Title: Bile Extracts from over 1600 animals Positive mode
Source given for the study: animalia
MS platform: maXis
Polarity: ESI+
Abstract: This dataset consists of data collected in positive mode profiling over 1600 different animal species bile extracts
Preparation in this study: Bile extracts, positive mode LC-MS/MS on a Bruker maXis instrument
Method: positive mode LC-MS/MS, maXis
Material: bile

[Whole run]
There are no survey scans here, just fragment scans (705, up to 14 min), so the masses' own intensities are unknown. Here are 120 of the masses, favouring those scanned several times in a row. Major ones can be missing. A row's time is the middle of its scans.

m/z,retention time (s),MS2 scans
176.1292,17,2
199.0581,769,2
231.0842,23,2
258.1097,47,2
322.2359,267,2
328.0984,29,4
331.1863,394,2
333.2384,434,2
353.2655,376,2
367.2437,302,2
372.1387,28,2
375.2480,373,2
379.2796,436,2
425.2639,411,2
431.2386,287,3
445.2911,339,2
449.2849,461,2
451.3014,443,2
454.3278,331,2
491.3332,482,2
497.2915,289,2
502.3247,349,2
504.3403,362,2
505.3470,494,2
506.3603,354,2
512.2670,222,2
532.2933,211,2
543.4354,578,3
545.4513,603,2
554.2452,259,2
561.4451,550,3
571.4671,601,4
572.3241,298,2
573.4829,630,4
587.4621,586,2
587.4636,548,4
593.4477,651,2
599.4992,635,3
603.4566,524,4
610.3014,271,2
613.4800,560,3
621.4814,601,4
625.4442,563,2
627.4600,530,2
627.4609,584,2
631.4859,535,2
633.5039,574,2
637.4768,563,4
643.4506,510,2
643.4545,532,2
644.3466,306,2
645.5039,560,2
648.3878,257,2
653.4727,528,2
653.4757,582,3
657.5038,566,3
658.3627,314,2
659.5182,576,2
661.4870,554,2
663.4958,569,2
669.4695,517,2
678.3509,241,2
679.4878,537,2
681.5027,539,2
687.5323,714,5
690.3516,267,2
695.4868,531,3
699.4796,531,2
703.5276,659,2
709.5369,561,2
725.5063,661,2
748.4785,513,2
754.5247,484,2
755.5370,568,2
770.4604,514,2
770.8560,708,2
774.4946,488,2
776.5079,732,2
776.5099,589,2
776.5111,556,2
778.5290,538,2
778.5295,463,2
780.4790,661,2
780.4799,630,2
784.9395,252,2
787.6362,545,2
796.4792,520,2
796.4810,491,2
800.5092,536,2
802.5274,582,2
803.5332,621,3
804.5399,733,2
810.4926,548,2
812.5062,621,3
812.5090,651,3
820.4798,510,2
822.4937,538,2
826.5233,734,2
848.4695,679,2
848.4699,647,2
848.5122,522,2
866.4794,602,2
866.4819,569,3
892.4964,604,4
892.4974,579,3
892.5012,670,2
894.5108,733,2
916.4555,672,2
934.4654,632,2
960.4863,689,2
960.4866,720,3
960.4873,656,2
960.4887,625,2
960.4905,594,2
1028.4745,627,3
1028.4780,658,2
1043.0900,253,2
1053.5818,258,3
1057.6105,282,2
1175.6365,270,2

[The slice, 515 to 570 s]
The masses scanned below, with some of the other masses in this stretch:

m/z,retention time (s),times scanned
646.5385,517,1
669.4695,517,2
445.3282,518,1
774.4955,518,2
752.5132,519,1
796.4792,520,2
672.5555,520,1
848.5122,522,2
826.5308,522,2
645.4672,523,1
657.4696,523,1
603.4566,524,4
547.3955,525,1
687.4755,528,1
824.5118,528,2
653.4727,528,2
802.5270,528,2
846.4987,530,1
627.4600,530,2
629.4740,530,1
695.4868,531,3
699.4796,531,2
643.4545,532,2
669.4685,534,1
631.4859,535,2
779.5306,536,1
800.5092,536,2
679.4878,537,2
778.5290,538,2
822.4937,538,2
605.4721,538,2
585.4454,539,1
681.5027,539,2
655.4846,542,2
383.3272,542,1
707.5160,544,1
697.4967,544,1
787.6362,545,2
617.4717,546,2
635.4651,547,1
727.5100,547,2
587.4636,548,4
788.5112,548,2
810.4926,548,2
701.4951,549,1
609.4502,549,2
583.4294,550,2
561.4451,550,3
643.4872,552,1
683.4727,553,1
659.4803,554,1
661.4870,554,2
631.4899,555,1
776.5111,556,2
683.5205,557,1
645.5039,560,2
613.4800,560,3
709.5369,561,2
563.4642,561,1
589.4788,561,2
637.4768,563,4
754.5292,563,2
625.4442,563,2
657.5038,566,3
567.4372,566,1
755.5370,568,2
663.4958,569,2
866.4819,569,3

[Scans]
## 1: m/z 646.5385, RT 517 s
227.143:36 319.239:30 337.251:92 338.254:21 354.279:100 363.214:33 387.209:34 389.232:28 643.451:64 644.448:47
Best ion formula, uncertain: C40H72NO5+. Confidence 0.78.
Assigned peaks: m/z 363.214 C21H31O5+ | m/z 354.279 C24H36NO+ | m/z 337.251 C24H33O+ | m/z 319.239 C24H31+ | m/z 227.143 C16H19O+

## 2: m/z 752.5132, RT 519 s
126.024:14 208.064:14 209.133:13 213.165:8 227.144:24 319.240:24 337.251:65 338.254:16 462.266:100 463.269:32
Formula only (level 4): C42H73NO8S, [M+H]+.
Assigned peaks: m/z 462.266 C26H40NO4S+ | m/z 337.251 C24H33O+ | m/z 319.240 C24H31+ | m/z 227.144 C16H19O+ | m/z 213.165 C16H21+ | m/z 209.133 C16H17+ | m/z 208.064 C7H14NO4S+

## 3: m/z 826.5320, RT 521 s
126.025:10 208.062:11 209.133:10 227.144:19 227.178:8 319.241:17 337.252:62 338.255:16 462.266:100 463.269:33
Best ion formula, uncertain: C48H77NO8P+. This scan alone may not settle the call. Confidence 0.74.
Assigned peaks: m/z 462.266 C29H36NO4+ | m/z 227.178 C17H23+ | m/z 227.144 C16H19O+ | m/z 209.133 C16H17+ | m/z 208.062 C10H10NO4+

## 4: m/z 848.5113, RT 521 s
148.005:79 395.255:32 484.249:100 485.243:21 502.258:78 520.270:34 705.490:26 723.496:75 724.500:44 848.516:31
Best ion formula, uncertain: C48H76NNaO8P+. This ion alone may not settle the call. Confidence 0.59.

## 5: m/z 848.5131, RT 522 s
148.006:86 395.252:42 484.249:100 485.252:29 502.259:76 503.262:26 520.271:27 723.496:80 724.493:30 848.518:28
Best ion formula, uncertain: C48H76NNaO8P+. This ion alone may not settle the call. Confidence 0.64.

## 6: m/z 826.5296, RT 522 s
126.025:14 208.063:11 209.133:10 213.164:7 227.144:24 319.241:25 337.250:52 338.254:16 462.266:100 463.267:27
Best ion formula, uncertain: C48H77NO8P+. This scan alone may not settle the call. Confidence 0.71.
Assigned peaks: m/z 462.266 C29H36NO4+ | m/z 227.144 C16H19O+ | m/z 213.164 C16H21+ | m/z 209.133 C16H17+

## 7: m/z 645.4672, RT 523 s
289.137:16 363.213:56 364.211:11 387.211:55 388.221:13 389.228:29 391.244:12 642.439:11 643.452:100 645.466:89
C37H66NaO7+; most likely C37H66O7 as [M+Na]+. No structure assigned. This scan alone may not settle the call. Confidence 0.76.
Assigned peaks: m/z 645.466 C37H66NaO7+ (precursor) | m/z 389.228 C21H34NaO5+ | m/z 387.211 C21H32NaO5+

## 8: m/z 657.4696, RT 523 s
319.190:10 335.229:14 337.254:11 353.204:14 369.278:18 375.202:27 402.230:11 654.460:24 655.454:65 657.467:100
Best ion formula, uncertain: C38H66NaO7+. This scan alone may not settle the call.

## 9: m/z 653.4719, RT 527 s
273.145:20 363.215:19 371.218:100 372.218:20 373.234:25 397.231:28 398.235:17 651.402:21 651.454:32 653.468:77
Best ion formula, uncertain: C39H66NaO6+. This ion alone may not settle the call. Confidence 0.62.
Assigned peaks: m/z 653.468 C39H66NaO6+ (precursor) | m/z 397.231 C23H34NaO4+ | m/z 273.145 C15H22NaO3+

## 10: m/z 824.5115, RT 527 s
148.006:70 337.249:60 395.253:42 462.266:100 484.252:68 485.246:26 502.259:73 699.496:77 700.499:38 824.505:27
Unknown.

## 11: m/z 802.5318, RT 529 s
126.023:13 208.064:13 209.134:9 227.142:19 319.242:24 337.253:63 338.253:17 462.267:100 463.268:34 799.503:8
C44H78NNaO8P+; most likely C44H78NO8P as [M+Na]+. No structure assigned. Confidence 0.88. Class: Glycerophospholipids. This scan alone may not settle the call.
Assigned peaks: m/z 337.253 C24H33O+ | m/z 209.134 C16H17+

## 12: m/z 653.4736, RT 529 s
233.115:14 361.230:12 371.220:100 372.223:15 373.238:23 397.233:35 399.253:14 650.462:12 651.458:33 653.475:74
Best ion formula, uncertain: C39H66NaO6+. This ion alone may not settle the call. Confidence 0.76.
Assigned peaks: m/z 653.475 C39H66NaO6+ (precursor) | m/z 397.233 C23H34NaO4+

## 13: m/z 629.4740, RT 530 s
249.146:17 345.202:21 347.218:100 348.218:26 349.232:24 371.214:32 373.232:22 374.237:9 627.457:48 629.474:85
Best ion formula, uncertain: C37H66NaO6+. This ion alone may not settle the call. Confidence 0.61.
Assigned peaks: m/z 629.474 C37H66NaO6+ (precursor) | m/z 373.232 C21H34NaO4+ | m/z 349.232 C19H34NaO4+ | m/z 345.202 C19H30NaO4+

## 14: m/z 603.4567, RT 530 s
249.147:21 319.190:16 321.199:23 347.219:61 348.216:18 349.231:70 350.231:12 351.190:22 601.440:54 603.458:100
Best ion formula, uncertain: C35H64NaO6+.
Assigned peaks: m/z 603.458 C35H64NaO6+ (precursor) | m/z 349.231 C19H34NaO4+ | m/z 347.219 C19H32NaO4+

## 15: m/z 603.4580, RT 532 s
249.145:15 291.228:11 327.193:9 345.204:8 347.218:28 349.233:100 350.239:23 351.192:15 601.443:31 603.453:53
Best ion formula, uncertain: C35H64NaO6+. Confidence 0.52.
Assigned peaks: m/z 603.453 C35H64NaO6+ (precursor) | m/z 349.233 C19H34NaO4+ | m/z 347.218 C19H32NaO4+ | m/z 345.204 C19H30NaO4+ | m/z 291.228 C17H32NaO2+ | m/z 249.145 C13H22NaO3+

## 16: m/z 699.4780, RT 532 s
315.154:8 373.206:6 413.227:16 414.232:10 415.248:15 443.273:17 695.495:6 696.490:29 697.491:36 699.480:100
Best ion formula, uncertain: C40H68NaO8+. This ion alone may not settle the call.

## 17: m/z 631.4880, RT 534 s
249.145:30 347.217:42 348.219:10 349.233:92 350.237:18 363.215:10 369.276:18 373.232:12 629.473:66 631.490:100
Best ion formula, uncertain: C39H67O6+. This scan alone may not settle the call.

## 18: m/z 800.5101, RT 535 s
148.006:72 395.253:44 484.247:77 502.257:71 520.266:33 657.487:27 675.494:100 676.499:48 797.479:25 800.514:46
A weak lead: PC 36:6, C44H76NO8P, [M+Na]+. This scan alone may not settle the call. Confidence 0.63.

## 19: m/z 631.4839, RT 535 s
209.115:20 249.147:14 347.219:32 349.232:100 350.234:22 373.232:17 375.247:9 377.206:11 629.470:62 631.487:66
C37H68NaO6+; most likely C37H68O6 as [M+Na]+. No structure assigned. Confidence 0.86. Class: Glycerolipids. This scan alone may not settle the call.
Assigned peaks: m/z 631.487 C37H68NaO6+ (precursor) | m/z 375.247 C21H36NaO4+ | m/z 373.232 C21H34NaO4+ | m/z 349.232 C19H34NaO4+

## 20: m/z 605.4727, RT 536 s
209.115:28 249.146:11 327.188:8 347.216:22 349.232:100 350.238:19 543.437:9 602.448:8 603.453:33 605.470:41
Best ion formula, uncertain: C35H66NaO6+. This scan alone may not settle the call. Confidence 0.75.
Assigned peaks: m/z 605.470 C35H66NaO6+ (precursor) | m/z 349.232 C19H34NaO4+ | m/z 347.216 C19H32NaO4+ | m/z 209.115 C10H18NaO3+

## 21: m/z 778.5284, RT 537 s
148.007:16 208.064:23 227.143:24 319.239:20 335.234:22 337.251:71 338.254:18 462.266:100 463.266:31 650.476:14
Comes out with scan 18, and the two masses fit one molecule, C44H76NO8P, as [M+Na]+ there and [M+H]+ here. From this scan alone: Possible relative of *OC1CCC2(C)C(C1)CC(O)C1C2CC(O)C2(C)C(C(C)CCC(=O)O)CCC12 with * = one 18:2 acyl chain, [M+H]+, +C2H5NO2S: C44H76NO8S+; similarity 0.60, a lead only.

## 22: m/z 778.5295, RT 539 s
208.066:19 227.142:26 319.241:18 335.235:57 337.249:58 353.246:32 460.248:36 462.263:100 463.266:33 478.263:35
Comes out with scan 18, and the two masses fit one molecule, C44H76NO8P, as [M+Na]+ there and [M+H]+ here. A weak lead: PC 36:6, C44H76NO8P, [M+H]+. This scan alone may not settle the call. Confidence 0.61.
Assigned peaks: m/z 462.263 C22H41NO7P+ | m/z 460.248 C22H39NO7P+

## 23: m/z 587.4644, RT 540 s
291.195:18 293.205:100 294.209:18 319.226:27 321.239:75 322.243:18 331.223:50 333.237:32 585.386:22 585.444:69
Best ion formula, uncertain: C35H64NaO5+. This ion alone may not settle the call.

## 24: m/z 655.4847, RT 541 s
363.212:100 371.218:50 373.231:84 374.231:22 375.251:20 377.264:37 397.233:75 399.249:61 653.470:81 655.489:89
Best ion formula, uncertain: C39H68NaO6+.
Assigned peaks: m/z 655.489 C39H68NaO6+ (precursor) | m/z 399.249 C23H36NaO4+ | m/z 397.233 C23H34NaO4+ | m/z 377.264 C21H38NaO4+ | m/z 373.231 C21H34NaO4+ | m/z 371.218 C21H32NaO4+ | m/z 363.212 C19H32NaO5+

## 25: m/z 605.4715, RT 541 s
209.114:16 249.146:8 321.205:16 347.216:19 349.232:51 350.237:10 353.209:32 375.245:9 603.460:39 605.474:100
Best ion formula, uncertain: C35H66NaO6+. This scan alone may not settle the call. Confidence 0.73.
Assigned peaks: m/z 605.474 C35H66NaO6+ (precursor) | m/z 349.232 C19H34NaO4+ | m/z 347.216 C19H32NaO4+ | m/z 209.114 C10H18NaO3+

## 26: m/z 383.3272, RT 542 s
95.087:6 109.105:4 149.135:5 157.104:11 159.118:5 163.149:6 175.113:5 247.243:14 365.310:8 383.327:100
The ion is C27H43O+. This scan alone may not settle the call.

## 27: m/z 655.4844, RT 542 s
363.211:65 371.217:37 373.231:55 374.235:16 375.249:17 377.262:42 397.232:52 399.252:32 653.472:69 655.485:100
Best ion formula, uncertain: C39H68NaO6+. This scan alone may not settle the call. Confidence 0.73.
Assigned peaks: m/z 655.485 C39H68NaO6+ (precursor) | m/z 399.252 C23H36NaO4+ | m/z 397.232 C23H34NaO4+ | m/z 377.262 C21H38NaO4+ | m/z 373.231 C21H34NaO4+ | m/z 371.217 C21H32NaO4+ | m/z 363.211 C19H32NaO5+

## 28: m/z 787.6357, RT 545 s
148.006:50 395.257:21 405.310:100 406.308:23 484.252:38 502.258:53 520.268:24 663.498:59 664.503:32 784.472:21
Best ion formula, uncertain: C54H84NaO2+. This scan alone may not settle the call. Some main peaks are unassigned, so the spectrum may be mixed.

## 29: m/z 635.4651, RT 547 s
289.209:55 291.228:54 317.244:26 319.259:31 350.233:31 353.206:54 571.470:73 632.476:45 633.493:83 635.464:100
Best ion formula, uncertain: C39H64NaO5+. This ion alone may not settle the call.

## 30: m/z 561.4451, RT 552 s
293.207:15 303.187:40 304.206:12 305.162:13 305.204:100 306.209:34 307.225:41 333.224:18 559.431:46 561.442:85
Ranked ion formulas (unconfirmed): C30H61N2O7+ 0.16.

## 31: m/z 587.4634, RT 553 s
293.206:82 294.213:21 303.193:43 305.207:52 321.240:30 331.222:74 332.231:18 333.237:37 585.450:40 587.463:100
C35H64NaO5+; most likely C35H64O5 as [M+Na]+. No structure assigned. This scan alone may not settle the call. Confidence 0.75.
Assigned peaks: m/z 587.463 C35H64NaO5+ (precursor) | m/z 333.237 C19H34NaO3+ | m/z 331.222 C19H32NaO3+ | m/z 305.207 C17H30NaO3+ | m/z 293.206 C16H30NaO3+

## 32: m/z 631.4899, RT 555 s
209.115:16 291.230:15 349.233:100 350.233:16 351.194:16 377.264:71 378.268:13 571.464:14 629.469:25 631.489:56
Best ion formula, uncertain: C37H68NaO6+.
Assigned peaks: m/z 631.489 C37H68NaO6+ (precursor) | m/z 571.464 C35H64NaO4+ | m/z 377.264 C21H38NaO4+ | m/z 349.233 C19H34NaO4+

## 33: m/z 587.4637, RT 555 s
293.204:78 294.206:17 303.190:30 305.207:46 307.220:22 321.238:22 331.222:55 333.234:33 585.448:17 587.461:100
Best ion formula, uncertain: C35H64NaO5+. This scan alone may not settle the call.

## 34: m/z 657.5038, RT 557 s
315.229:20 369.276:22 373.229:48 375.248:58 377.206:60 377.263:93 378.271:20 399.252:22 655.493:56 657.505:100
Best ion formula, uncertain: C39H70NaO6+.
Assigned peaks: m/z 657.505 C39H70NaO6+ (precursor) | m/z 399.252 C23H36NaO4+ | m/z 377.263 C21H38NaO4+ | m/z 375.248 C21H36NaO4+ | m/z 369.276 C23H38NaO2+

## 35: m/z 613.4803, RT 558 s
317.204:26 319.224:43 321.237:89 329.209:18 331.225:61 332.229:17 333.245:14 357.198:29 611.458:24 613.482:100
Best ion formula, uncertain: C39H65O5+. This scan alone may not settle the call.

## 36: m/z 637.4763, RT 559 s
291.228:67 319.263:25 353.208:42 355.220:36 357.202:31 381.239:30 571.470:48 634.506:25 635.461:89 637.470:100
Ranked ion formulas (unconfirmed): C36H65N2O7+ 0.09.

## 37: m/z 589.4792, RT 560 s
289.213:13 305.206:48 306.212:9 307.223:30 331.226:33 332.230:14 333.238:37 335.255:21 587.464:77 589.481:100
Best ion formula, uncertain: C37H65O5+. This ion alone may not settle the call.

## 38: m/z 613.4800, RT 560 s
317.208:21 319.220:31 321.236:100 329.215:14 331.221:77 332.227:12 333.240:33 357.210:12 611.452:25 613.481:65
Best ion formula, uncertain: C39H65O5+. This scan alone may not settle the call. Some main peaks are unassigned, so the spectrum may be mixed.

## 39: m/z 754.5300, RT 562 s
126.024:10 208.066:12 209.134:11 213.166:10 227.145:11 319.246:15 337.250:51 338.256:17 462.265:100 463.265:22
Best ion formula, uncertain: C42H76NO8S+. Confidence 0.83.
Assigned peaks: m/z 463.265 C26H39O7+ | m/z 337.250 C24H33O+ | m/z 213.166 C13H25S+

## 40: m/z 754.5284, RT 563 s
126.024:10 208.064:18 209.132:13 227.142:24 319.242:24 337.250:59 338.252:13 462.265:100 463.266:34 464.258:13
C42H76NO8S+; most likely C42H75NO8S as [M+H]+. No structure assigned. Confidence 0.80.
Ranked candidates for C42H75NO8S [M+H]+: 0.16 CCCCCCCCCCCCCCCC(=O)OC1CCC2(C)C(C1)CC(O)C1C2CC(O)C2(C)C(C(C)CCC(=O)NCCS(=O)(=O)O)CCC12 (in silico) | 0.03 CCCCCCCCCCCCCCCC(=O)OC1CC2CC(O)CCC2(C)C2CC(O)C3(C)C(C(C)CCC(=O)NCCS(=O)(=O)O)CCC3C12 (in silico) | 0.81 not listed
Assigned peaks: m/z 337.250 C24H33O+ | m/z 227.142 C16H19O+ | m/z 209.132 C16H17+ | m/z 208.064 C7H14NO4S+

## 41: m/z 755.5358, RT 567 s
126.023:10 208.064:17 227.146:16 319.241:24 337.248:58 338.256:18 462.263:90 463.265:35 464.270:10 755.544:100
Best ion formula, uncertain: C42H76NO8S+. The selected precursor is its M+1 isotope peak. Confidence 0.70.

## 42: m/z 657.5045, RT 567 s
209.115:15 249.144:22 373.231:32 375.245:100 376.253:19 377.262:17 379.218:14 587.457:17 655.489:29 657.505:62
Best ion formula, uncertain: C39H70NaO6+. This scan alone may not settle the call.

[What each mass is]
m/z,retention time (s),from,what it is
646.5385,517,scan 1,tentatively C40H72NO5+
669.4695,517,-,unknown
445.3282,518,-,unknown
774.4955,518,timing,probably [M+Na]+ of the molecule that gives 752.5132 (C42H73NO8S)
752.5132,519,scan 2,probably C42H73NO8S [M+H]+
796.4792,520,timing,probably [M+2Na-H]+ of the molecule that gives 752.5132 (C42H73NO8S)
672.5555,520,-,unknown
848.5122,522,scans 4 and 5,tentatively C48H76NNaO8P+
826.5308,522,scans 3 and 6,tentatively C48H77NO8P+
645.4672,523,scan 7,probably C37H66O7 [M+Na]+
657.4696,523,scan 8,tentatively C38H66NaO7+
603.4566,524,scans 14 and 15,tentatively C35H64NaO6+
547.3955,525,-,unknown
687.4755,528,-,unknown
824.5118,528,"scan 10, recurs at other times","unknown (perhaps background, or a peak's tail)"
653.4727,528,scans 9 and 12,tentatively C39H66NaO6+
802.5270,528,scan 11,probably C44H78NO8P [M+Na]+
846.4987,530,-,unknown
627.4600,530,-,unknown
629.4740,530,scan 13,tentatively C37H66NaO6+
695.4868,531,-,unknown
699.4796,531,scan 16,tentatively C40H68NaO8+
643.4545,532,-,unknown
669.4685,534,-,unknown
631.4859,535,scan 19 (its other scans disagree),probably C37H68O6 [M+Na]+
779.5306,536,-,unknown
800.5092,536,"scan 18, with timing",probably [M+Na]+ of the molecule that gives 778.5290 (tentatively PC 36:6)
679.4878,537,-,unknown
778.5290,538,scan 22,"tentatively PC 36:6, C44H76NO8P [M+H]+"
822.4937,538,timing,probably [M+2Na-H]+ of the molecule that gives 778.5290 (tentatively PC 36:6)
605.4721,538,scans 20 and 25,tentatively C35H66NaO6+
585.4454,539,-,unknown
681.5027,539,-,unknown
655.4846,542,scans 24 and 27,tentatively C39H68NaO6+
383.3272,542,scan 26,probably C27H43O+
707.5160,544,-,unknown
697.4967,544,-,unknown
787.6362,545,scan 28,tentatively C54H84NaO2+ (the spectrum may be mixed)
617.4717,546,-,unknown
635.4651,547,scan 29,tentatively C39H64NaO5+
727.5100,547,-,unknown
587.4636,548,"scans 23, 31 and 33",probably C35H64O5 [M+Na]+
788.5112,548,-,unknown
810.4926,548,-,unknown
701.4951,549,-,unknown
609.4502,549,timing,probably [M+2Na-H]+ of the molecule that gives 587.4636 (C35H64O5)
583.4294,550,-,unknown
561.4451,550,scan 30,unknown
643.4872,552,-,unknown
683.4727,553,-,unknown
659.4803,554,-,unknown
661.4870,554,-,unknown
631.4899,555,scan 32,tentatively C37H68NaO6+
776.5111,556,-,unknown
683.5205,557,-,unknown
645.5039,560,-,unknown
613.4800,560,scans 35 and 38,tentatively C39H65O5+
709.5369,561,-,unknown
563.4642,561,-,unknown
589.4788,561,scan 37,tentatively C37H65O5+
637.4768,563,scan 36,unknown
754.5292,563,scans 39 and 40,probably C42H75NO8S [M+H]+
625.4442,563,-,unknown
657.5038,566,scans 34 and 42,tentatively C39H70NaO6+
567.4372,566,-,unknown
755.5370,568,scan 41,perhaps an isotope peak of C42H76NO8S+
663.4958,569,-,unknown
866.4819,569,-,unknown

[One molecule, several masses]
- At 519 s, 3 masses probably come from one molecule, C42H73NO8S: 752.5132 [M+H]+, 774.4955 [M+Na]+ and 796.4792 [M+2Na-H]+.
- At 538 s, 3 masses probably come from one molecule, tentatively PC 36:6 (C44H76NO8P): 778.5290 [M+H]+, 800.5092 [M+Na]+ and 822.4937 [M+2Na-H]+.
- At 548 s, 2 masses probably come from one molecule, C35H64O5: 587.4636 [M+Na]+ and 609.4502 [M+2Na-H]+.